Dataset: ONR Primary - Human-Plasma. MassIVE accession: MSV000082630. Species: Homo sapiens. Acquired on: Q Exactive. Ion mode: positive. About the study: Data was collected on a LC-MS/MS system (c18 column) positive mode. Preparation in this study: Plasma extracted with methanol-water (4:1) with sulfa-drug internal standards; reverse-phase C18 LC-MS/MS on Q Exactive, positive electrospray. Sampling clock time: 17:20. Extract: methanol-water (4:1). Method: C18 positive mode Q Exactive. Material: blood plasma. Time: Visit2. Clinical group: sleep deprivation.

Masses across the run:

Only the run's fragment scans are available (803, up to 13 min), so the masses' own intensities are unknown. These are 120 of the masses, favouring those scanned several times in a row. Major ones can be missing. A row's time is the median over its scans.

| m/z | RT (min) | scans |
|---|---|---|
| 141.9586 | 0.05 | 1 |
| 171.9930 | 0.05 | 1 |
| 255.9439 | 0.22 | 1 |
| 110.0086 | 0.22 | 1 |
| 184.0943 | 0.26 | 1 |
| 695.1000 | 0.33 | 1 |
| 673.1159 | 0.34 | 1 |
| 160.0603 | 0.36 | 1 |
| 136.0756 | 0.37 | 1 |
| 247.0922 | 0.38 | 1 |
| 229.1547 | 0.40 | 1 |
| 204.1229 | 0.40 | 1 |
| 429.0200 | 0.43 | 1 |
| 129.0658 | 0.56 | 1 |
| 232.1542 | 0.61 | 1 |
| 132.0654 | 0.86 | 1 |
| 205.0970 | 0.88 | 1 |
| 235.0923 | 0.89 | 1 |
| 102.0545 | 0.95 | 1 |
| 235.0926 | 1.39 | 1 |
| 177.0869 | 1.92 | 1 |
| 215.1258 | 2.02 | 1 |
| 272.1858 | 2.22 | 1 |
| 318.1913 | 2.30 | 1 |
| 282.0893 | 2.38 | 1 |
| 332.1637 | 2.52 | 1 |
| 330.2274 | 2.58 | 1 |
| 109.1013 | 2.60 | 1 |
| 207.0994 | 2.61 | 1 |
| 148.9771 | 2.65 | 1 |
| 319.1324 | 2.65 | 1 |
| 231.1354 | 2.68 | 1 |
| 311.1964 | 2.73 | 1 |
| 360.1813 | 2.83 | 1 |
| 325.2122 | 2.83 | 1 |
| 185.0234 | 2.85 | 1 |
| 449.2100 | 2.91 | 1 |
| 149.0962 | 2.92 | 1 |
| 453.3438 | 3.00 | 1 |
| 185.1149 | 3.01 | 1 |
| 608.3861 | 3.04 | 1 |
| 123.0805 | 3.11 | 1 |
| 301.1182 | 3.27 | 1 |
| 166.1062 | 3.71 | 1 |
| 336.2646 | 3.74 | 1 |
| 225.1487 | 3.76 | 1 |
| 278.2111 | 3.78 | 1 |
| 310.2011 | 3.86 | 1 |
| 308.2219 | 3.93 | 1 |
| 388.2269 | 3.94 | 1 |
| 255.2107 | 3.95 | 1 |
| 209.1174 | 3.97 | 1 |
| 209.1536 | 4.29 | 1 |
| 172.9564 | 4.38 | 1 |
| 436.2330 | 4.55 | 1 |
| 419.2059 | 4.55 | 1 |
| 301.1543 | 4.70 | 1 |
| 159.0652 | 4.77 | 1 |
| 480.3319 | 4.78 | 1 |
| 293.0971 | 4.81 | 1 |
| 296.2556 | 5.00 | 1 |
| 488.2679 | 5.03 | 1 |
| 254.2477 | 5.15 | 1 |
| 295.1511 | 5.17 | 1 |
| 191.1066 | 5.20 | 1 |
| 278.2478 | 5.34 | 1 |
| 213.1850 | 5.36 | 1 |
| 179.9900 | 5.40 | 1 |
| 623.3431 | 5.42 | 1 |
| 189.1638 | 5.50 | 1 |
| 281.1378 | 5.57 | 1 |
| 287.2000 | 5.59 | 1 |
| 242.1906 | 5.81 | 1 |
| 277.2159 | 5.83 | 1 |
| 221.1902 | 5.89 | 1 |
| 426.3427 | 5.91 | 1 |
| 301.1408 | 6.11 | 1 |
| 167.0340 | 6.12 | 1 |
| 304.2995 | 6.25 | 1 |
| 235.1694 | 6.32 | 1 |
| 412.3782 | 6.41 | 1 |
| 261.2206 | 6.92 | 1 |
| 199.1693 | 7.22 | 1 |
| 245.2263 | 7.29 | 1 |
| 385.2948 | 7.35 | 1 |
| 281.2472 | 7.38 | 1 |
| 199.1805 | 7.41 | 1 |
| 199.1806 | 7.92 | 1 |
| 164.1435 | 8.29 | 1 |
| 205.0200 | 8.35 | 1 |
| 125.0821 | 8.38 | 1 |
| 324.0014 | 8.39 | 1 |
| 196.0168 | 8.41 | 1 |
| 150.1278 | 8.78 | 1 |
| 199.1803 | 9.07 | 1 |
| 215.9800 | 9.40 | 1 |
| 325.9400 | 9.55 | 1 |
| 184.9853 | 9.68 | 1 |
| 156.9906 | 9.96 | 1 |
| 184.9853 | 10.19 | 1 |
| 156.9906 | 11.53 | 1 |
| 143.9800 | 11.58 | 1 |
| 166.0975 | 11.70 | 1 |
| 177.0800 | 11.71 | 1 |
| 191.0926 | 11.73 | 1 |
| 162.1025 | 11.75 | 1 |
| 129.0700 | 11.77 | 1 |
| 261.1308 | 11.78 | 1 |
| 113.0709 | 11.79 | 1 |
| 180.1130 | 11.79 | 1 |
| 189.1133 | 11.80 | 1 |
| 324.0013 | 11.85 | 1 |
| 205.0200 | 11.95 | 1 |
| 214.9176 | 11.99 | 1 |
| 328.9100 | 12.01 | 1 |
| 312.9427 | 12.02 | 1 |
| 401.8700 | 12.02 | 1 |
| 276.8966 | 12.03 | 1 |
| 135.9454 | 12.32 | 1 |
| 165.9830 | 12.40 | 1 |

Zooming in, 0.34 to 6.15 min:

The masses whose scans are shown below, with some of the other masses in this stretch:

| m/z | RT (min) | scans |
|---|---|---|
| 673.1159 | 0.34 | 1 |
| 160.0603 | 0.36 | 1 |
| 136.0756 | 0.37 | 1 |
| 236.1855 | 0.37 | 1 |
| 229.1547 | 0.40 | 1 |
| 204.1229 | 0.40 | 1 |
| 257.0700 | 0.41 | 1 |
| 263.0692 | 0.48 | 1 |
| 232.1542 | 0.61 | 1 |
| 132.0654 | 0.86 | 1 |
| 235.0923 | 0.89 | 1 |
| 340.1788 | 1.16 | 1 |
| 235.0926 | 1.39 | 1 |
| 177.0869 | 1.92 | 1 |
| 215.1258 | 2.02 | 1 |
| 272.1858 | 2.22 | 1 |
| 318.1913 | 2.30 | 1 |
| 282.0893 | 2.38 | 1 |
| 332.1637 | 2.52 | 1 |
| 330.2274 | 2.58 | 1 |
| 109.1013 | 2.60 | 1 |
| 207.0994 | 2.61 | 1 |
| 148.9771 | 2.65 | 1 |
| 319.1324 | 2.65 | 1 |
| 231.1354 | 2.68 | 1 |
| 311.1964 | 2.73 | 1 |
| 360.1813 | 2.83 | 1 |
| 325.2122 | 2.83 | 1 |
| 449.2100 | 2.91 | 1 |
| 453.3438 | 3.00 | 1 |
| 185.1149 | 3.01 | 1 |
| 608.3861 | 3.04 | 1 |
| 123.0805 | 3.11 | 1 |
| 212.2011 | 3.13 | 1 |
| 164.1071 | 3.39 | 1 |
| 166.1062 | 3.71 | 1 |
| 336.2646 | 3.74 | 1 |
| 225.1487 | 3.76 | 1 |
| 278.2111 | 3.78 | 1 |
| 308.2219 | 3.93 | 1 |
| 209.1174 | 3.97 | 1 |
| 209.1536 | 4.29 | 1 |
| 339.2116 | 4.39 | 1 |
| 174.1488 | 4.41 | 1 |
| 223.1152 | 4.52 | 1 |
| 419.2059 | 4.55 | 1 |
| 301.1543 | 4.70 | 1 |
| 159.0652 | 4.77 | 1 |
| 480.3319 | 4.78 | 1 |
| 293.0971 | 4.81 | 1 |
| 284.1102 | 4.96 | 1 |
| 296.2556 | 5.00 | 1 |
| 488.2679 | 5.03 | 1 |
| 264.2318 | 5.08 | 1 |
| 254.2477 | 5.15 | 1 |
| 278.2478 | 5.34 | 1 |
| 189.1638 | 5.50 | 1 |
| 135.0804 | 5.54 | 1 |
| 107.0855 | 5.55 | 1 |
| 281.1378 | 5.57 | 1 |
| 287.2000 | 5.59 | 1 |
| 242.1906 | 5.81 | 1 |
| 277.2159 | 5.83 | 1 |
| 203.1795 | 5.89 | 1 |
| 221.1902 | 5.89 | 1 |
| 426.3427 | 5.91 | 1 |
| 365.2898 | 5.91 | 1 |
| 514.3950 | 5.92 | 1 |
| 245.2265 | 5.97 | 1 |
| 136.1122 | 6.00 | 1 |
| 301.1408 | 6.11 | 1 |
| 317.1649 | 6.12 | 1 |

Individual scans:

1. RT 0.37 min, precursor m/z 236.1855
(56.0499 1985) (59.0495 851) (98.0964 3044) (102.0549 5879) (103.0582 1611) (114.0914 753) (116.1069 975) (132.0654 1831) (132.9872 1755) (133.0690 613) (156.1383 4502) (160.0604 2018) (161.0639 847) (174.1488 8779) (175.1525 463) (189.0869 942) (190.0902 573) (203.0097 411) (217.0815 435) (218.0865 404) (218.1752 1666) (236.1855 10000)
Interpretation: Tentatively CC(O)CN(CC(C)O)CC(C)OCCO (C11H25NO4, [M+H]+).
Ranked candidates for C11H25NO4 [M+H]+:
CC(O)CN(CC(C)O)CC(C)OCCO (0.58)
not listed (0.42)
Assigned peaks:
236.1855 = C11H26NO4+ (precursor)
218.1752 = C11H24NO3+
174.1488 = C9H20NO2+
156.1383 = C9H18NO+
116.1069 = C6H14NO+
114.0914 = C6H12NO+
102.0549 = C4H8NO2+
98.0964 = C6H12N+
59.0495 = C3H7O+
56.0499 = C3H6N+

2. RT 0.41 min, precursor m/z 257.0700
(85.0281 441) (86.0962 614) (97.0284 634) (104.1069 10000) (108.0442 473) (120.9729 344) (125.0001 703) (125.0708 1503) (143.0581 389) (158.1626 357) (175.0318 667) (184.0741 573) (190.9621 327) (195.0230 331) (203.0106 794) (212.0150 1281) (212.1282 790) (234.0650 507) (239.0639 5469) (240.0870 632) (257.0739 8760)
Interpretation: Fragments with one fitting formula: 125.0708 C6H9N2O+, 97.0284 C5H5O2+, 86.0962 C5H12N+.

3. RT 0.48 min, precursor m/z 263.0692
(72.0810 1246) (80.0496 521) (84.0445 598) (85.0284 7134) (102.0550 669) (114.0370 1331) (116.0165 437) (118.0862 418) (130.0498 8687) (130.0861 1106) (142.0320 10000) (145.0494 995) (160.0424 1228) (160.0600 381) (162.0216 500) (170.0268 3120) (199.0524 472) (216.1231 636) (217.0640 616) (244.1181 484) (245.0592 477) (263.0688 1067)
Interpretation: Likely formula C9H14N2O5S ([M+H]+, ion C9H15N2O5S+). Class: Carboxylic acids and derivatives.
Ranked candidates for C9H14N2O5S [M+H]+:
O=CCCC(=O)NC(CS)C(=O)NCC(=O)O (in silico) (0.14)
2-(1,3-thiazolidine-4-carbonylamino)pentanedioic acid, O=C(O)CCC(NC(=O)C1CSCN1)C(=O)O (0.03)
not listed (0.83)
Assigned peaks:
263.0688 = C9H15N2O5S+ (precursor)
245.0592 = C9H13N2O4S+
217.0640 = C8H13N2O3S+
170.0268 = C7H8NO2S+
162.0216 = C5H8NO3S+
160.0424 = C6H10NO2S+
145.0494 = C6H9O4+
142.0320 = C6H8NOS+
130.0861 = C6H12NO2+
130.0498 = C5H8NO3+
118.0862 = C5H12NO2+
116.0165 = C4H6NOS+
114.0370 = C5H8NS+
102.0550 = C4H8NO2+
85.0284 = C4H5O2+
84.0445 = C4H6NO+
80.0496 = C5H6N+
72.0810 = C4H10N+

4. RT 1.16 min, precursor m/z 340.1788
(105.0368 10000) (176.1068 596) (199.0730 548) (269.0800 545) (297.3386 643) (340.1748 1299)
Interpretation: Tentative formulas, best first: C14H30NO6S+, score 0.10.

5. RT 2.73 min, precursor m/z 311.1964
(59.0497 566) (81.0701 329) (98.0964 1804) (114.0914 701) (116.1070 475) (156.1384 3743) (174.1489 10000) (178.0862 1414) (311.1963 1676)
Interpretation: Ion formula probably C16H27N2O4+.
Ranked candidates for C16H26N2O4 [M+H]+:
CC(O)CN(CC(C)O)CC(C)OC(=O)Nc1ccccc1 (in silico) (0.15)
not listed (0.85)
Assigned peaks:
311.1963 = C16H27N2O4+ (precursor)
178.0862 = C10H12NO2+
174.1489 = C9H20NO2+
156.1384 = C9H18NO+
116.1070 = C6H14NO+
114.0914 = C6H12NO+
98.0964 = C6H12N+
59.0497 = C3H7O+

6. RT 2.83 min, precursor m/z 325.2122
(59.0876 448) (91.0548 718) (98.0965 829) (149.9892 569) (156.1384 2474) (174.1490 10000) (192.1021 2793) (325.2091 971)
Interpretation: C17H29N2O4+ fits the precursor's mass; [M+H]+ of C17H28N2O4. Structure not assigned.
Assigned peaks:
325.2091 = C17H29N2O4+ (precursor)
192.1021 = C11H14NO2+
174.1490 = C9H20NO2+
156.1384 = C9H18NO+
98.0965 = C6H12N+
91.0548 = C7H7+

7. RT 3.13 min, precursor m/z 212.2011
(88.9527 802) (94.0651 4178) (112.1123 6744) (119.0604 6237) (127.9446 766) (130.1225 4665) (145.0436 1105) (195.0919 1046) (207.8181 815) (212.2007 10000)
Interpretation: Likely formula C13H25NO ([M+H]+, ion C13H26NO+).
Assigned peaks:
212.2007 = C13H26NO+ (precursor)
130.1225 = C7H16NO+
112.1123 = C7H14N+
94.0651 = C6H8N+

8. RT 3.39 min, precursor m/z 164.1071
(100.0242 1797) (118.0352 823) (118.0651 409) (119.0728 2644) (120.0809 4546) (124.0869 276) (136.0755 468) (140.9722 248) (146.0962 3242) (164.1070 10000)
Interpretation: Likely formula C10H13NO ([M+H]+, ion C10H14NO+).
Assigned peaks:
164.1070 = C10H14NO+ (precursor)
146.0962 = C10H12N+
136.0755 = C8H10NO+
120.0809 = C8H10N+
119.0728 = C8H9N+•
118.0651 = C8H8N+

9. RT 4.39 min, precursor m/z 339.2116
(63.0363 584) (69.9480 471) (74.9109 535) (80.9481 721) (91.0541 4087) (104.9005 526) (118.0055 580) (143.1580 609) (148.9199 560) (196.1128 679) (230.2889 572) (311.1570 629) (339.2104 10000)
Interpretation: Fragments with one fitting formula: 91.0541 C7H7+. Possible markers: 91.0541 (benzyl or tropylium). Tentative formulas, best first: C16H36O3PS+, score 0.13.

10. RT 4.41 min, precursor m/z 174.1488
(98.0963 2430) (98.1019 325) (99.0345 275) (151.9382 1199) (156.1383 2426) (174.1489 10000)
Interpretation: Composition C9H20NO2+; not identified further.
Assigned peaks:
174.1489 = C9H20NO2+ (precursor)
156.1383 = C9H18NO+
98.0963 = C6H12N+

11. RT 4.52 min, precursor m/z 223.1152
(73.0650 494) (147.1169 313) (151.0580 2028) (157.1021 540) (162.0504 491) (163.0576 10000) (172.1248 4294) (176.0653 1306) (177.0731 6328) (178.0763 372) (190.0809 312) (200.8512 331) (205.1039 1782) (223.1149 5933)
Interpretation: Likely formula C13H18OS ([M+H]+, ion C13H19OS+).
Assigned peaks:
223.1149 = C13H19OS+ (precursor)
205.1039 = C13H17S+
177.0731 = C11H13S+
176.0653 = C11H12S+•
172.1248 = C13H16+•
163.0576 = C10H11S+
157.1021 = C12H13+
151.0580 = C9H11S+
73.0650 = C4H9O+

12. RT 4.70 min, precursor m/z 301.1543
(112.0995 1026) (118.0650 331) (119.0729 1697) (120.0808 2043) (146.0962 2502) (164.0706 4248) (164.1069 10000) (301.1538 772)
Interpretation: Ion formula probably C17H21N2O3+.
Ranked candidates for C17H20N2O3 [M+H]+:
O=C(Nc1ccccc1)OCCN(CCO)c1ccccc1 (in silico) (0.18)
not listed (0.82)
Assigned peaks:
301.1538 = C17H21N2O3+ (precursor)
164.1069 = C10H14NO+
164.0706 = C9H10NO2+
146.0962 = C10H12N+
120.0808 = C8H10N+
119.0729 = C8H9N+•

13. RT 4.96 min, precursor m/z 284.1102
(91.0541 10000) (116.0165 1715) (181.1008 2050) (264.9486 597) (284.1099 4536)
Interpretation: Likely formula C17H17NOS ([M+H]+, ion C17H18NOS+).
Assigned peaks:
284.1099 = C17H18NOS+ (precursor)
181.1008 = C14H13+
116.0165 = C4H6NOS+
91.0541 = C7H7+

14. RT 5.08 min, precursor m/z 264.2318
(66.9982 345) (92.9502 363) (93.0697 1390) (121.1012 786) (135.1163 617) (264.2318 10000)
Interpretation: Composition C17H30NO+; not identified further.
Assigned peaks:
264.2318 = C17H30NO+ (precursor)
135.1163 = C10H15+
121.1012 = C9H13+
93.0697 = C7H9+

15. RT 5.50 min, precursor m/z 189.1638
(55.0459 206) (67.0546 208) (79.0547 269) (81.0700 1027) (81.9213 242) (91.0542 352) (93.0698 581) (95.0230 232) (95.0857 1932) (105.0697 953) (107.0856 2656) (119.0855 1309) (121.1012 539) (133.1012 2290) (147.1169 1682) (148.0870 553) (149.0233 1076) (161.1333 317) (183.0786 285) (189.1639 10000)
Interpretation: Composition C14H21+; not identified further.
Assigned peaks:
189.1639 = C14H21+ (precursor)
161.1333 = C12H17+
147.1169 = C11H15+
133.1012 = C10H13+
121.1012 = C9H13+
119.0855 = C9H11+
107.0856 = C8H11+
105.0697 = C8H9+
95.0857 = C7H11+
93.0698 = C7H9+
91.0542 = C7H7+
81.0700 = C6H9+
79.0547 = C6H7+
67.0546 = C5H7+

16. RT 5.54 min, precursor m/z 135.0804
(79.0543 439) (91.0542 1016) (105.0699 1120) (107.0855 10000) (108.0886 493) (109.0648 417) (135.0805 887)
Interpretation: Composition C9H11O+; not identified further. Class: Benzene and substituted derivatives.
Assigned peaks:
135.0805 = C9H11O+ (precursor)
109.0648 = C7H9O+
107.0855 = C8H11+
105.0699 = C8H9+
91.0542 = C7H7+
79.0543 = C6H7+

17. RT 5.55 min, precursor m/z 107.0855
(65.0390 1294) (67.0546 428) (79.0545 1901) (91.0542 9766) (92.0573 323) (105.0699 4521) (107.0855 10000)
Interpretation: Composition C8H11+; not identified further.
Assigned peaks:
107.0855 = C8H11+ (precursor)
91.0542 = C7H7+
79.0545 = C6H7+
67.0546 = C5H7+
65.0390 = C5H5+

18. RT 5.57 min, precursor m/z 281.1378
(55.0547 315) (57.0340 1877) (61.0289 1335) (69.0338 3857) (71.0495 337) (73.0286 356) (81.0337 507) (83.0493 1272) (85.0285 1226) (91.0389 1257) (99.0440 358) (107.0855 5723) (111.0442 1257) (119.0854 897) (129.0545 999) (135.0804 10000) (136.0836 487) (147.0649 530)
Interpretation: Composition C15H21O5+; not identified further.
Ranked candidates for C15H22O6 [M+H-H2O]+:
Cc1ccc(C2OC(CO)C(O)C(C(O)CO)O2)cc1C (0.27)
Cc1ccc(C2OCC(O)C(C(O)C(O)CO)O2)cc1C (0.09)
Cc1ccc(C2OCC(O)C(C(O)C(O)CO)O2)c(C)c1 (0.07)
not listed (0.57)
Assigned peaks:
147.0649 = C6H11O4+
135.0804 = C9H11O+
129.0545 = C6H9O3+
119.0854 = C9H11+
111.0442 = C6H7O2+
107.0855 = C8H11+
91.0389 = C3H7O3+
85.0285 = C4H5O2+
83.0493 = C5H7O+
81.0337 = C5H5O+
69.0338 = C4H5O+
61.0289 = C2H5O2+
57.0340 = C3H5O+

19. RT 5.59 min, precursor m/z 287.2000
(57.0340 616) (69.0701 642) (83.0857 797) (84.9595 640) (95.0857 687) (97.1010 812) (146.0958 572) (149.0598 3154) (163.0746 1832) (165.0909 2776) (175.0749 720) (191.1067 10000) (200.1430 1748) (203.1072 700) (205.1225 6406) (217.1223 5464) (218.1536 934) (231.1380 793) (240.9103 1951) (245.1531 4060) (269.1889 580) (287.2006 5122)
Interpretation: Composition C19H27O2+; not identified further.
Assigned peaks:
287.2006 = C19H27O2+ (precursor)
269.1889 = C19H25O+
245.1531 = C16H21O2+
231.1380 = C15H19O2+
217.1223 = C14H17O2+
205.1225 = C13H17O2+
203.1072 = C13H15O2+
191.1067 = C12H15O2+
175.0749 = C11H11O2+
165.0909 = C10H13O2+
163.0746 = C10H11O2+
149.0598 = C9H9O2+
97.1010 = C7H13+
95.0857 = C7H11+
83.0857 = C6H11+
69.0701 = C5H9+
57.0340 = C3H5O+

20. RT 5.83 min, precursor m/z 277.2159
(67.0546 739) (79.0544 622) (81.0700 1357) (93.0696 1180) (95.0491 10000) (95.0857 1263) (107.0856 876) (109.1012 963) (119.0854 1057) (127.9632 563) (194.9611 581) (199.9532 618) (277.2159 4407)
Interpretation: Composition C18H29O2+; not identified further.
Assigned peaks:
277.2159 = C18H29O2+ (precursor)
119.0854 = C9H11+
109.1012 = C8H13+
107.0856 = C8H11+
95.0857 = C7H11+
95.0491 = C6H7O+
93.0696 = C7H9+
81.0700 = C6H9+
79.0544 = C6H7+
67.0546 = C5H7+

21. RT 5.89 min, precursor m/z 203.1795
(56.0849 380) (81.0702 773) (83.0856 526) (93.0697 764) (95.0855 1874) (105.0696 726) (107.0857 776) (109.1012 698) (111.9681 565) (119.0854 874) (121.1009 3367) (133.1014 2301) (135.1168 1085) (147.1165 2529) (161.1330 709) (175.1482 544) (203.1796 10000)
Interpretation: Composition C15H23+; not identified further.
Assigned peaks:
203.1796 = C15H23+ (precursor)
175.1482 = C13H19+
161.1330 = C12H17+
147.1165 = C11H15+
135.1168 = C10H15+
133.1014 = C10H13+
121.1009 = C9H13+
119.0854 = C9H11+
109.1012 = C8H13+
107.0857 = C8H11+
105.0696 = C8H9+
95.0855 = C7H11+
93.0697 = C7H9+
83.0856 = C6H11+
81.0702 = C6H9+

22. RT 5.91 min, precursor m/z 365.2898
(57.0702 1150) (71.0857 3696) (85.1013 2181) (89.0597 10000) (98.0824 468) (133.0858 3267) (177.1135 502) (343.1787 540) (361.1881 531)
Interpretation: Likely formula C19H40O6 ([M+H]+, ion C19H41O6+). Class: Organooxygen compounds.
Assigned peaks:
133.0858 = C6H13O3+
89.0597 = C4H9O2+
85.1013 = C6H13+
71.0857 = C5H11+
57.0702 = C4H9+

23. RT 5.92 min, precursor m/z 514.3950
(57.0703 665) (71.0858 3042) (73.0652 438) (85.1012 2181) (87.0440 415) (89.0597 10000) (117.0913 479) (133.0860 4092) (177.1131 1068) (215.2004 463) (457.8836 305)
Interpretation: Likely formula C25H52O9 ([M+NH4]+, ion C25H56NO9+).
Ranked candidates for C25H52O9 [M+NH4]+:
CCCCCCCCCOCCOCCOCCOCCOCCOCCOCCOCCO (0.46)
CC(C)CCCCCCOCCOCCOCCOCCOCCOCCOCCOCCO (in silico) (0.03)
not listed (0.51)
Assigned peaks:
215.2004 = C13H27O2+
133.0860 = C6H13O3+
117.0913 = C6H13O2+
89.0597 = C4H9O2+
87.0440 = C4H7O2+
85.1012 = C6H13+
73.0652 = C4H9O+
71.0858 = C5H11+
57.0703 = C4H9+

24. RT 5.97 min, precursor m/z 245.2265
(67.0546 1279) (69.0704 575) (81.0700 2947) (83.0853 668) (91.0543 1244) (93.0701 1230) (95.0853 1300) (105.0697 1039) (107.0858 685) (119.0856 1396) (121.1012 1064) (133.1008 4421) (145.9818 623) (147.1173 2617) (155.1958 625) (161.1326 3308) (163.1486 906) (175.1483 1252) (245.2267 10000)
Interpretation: Composition C18H29+; not identified further.
Assigned peaks:
245.2267 = C18H29+ (precursor)
175.1483 = C13H19+
163.1486 = C12H19+
161.1326 = C12H17+
147.1173 = C11H15+
133.1008 = C10H13+
121.1012 = C9H13+
119.0856 = C9H11+
107.0858 = C8H11+
105.0697 = C8H9+
95.0853 = C7H11+
93.0701 = C7H9+
91.0543 = C7H7+
83.0853 = C6H11+
81.0700 = C6H9+
69.0704 = C5H9+
67.0546 = C5H7+

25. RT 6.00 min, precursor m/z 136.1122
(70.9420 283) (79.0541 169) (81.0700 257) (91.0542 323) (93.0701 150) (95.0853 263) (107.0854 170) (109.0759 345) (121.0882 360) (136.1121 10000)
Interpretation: Composition C9H14N+; not identified further.
Assigned peaks:
136.1121 = C9H14N+ (precursor)
121.0882 = C8H11N+•
107.0854 = C8H11+
95.0853 = C7H11+
93.0701 = C7H9+
91.0542 = C7H7+
81.0700 = C6H9+
79.0541 = C6H7+

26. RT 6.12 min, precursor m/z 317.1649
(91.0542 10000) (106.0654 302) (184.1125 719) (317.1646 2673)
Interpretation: Likely formula C21H20N2O ([M+H]+, ion C21H21N2O+).
Ranked candidates for C21H20N2O [M+H]+:
N,N-dibenzyl-N'-phenylurea, O=C(Nc1ccccc1)N(Cc1ccccc1)Cc1ccccc1 (0.48)
O=C(NCc1ccccc1)N(Cc1ccccc1)c1ccccc1 (0.03)
not listed (0.49)
Assigned peaks:
317.1646 = C21H21N2O+ (precursor)
184.1125 = C13H14N+
91.0542 = C7H7+

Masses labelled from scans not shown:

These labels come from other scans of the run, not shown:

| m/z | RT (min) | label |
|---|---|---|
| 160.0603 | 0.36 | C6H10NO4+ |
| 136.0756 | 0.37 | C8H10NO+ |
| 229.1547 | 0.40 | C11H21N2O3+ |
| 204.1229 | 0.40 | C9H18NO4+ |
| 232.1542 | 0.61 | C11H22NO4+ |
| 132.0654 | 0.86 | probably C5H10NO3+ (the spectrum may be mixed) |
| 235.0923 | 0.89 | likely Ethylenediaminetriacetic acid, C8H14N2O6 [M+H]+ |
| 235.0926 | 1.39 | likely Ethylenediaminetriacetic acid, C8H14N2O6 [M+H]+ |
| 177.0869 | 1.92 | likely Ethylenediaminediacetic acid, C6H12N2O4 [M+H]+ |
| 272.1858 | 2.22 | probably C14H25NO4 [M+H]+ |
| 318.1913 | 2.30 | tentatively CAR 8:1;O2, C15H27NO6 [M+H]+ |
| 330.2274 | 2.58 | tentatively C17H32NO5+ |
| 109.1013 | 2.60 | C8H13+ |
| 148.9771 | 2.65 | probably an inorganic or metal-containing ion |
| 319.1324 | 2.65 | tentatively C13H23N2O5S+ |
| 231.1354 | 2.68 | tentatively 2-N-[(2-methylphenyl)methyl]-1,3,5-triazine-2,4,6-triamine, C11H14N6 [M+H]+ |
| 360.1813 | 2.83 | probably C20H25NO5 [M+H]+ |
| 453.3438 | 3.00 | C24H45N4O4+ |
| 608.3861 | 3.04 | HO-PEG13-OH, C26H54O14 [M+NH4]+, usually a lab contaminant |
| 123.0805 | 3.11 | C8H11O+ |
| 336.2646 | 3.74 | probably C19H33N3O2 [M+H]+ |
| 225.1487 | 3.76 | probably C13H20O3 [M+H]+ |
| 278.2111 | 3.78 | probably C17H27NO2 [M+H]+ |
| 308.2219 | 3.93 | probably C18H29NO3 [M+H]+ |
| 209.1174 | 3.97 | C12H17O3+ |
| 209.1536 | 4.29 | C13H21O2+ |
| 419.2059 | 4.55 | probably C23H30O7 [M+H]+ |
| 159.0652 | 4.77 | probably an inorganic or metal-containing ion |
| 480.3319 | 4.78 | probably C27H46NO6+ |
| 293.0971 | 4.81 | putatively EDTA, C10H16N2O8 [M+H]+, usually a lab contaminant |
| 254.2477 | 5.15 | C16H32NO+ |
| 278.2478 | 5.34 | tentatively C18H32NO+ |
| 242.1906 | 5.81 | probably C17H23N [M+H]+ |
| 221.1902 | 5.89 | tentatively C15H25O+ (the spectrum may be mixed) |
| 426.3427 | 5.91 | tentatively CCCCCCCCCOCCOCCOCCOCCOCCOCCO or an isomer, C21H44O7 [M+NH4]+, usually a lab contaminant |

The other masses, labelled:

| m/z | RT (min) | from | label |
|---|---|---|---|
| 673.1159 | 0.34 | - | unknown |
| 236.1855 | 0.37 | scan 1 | tentatively CC(O)CN(CC(C)O)CC(C)OCCO, C11H25NO4 [M+H]+, usually a lab contaminant |
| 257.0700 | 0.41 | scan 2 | unknown |
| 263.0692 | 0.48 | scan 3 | probably C9H14N2O5S [M+H]+ |
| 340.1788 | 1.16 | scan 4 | unknown |
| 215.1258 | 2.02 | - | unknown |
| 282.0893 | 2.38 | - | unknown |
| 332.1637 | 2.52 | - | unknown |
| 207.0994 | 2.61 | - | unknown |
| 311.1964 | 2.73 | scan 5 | tentatively C16H27N2O4+ |
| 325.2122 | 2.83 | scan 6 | probably C17H28N2O4 [M+H]+ |
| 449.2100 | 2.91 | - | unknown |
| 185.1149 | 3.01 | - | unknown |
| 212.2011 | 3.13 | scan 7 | probably C13H25NO [M+H]+ |
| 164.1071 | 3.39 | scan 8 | probably C10H13NO [M+H]+ |
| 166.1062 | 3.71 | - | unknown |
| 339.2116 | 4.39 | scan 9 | unknown |
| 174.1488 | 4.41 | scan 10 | C9H20NO2+ |
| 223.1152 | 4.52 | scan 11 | probably C13H18OS [M+H]+ |
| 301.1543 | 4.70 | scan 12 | tentatively C17H21N2O3+ |
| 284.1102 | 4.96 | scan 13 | probably C17H17NOS [M+H]+ |
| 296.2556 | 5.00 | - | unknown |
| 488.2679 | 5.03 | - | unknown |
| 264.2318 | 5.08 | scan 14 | C17H30NO+ |
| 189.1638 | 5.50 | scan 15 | C14H21+ |
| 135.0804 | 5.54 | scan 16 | C9H11O+ |
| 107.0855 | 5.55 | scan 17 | C8H11+ |
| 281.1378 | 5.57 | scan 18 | C15H21O5+ |
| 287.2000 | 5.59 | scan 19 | C19H27O2+ |
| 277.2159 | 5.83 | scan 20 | C18H29O2+ |
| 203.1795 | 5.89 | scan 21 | C15H23+ |
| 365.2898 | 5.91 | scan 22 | probably C19H40O6 [M+H]+ |
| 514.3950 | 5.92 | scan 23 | probably C25H52O9 [M+NH4]+, in a PEG-type series, so probably a contaminant |
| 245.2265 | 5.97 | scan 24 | C18H29+ |
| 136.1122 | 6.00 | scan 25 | C9H14N+ |
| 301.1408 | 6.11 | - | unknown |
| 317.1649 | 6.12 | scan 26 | probably C21H20N2O [M+H]+ |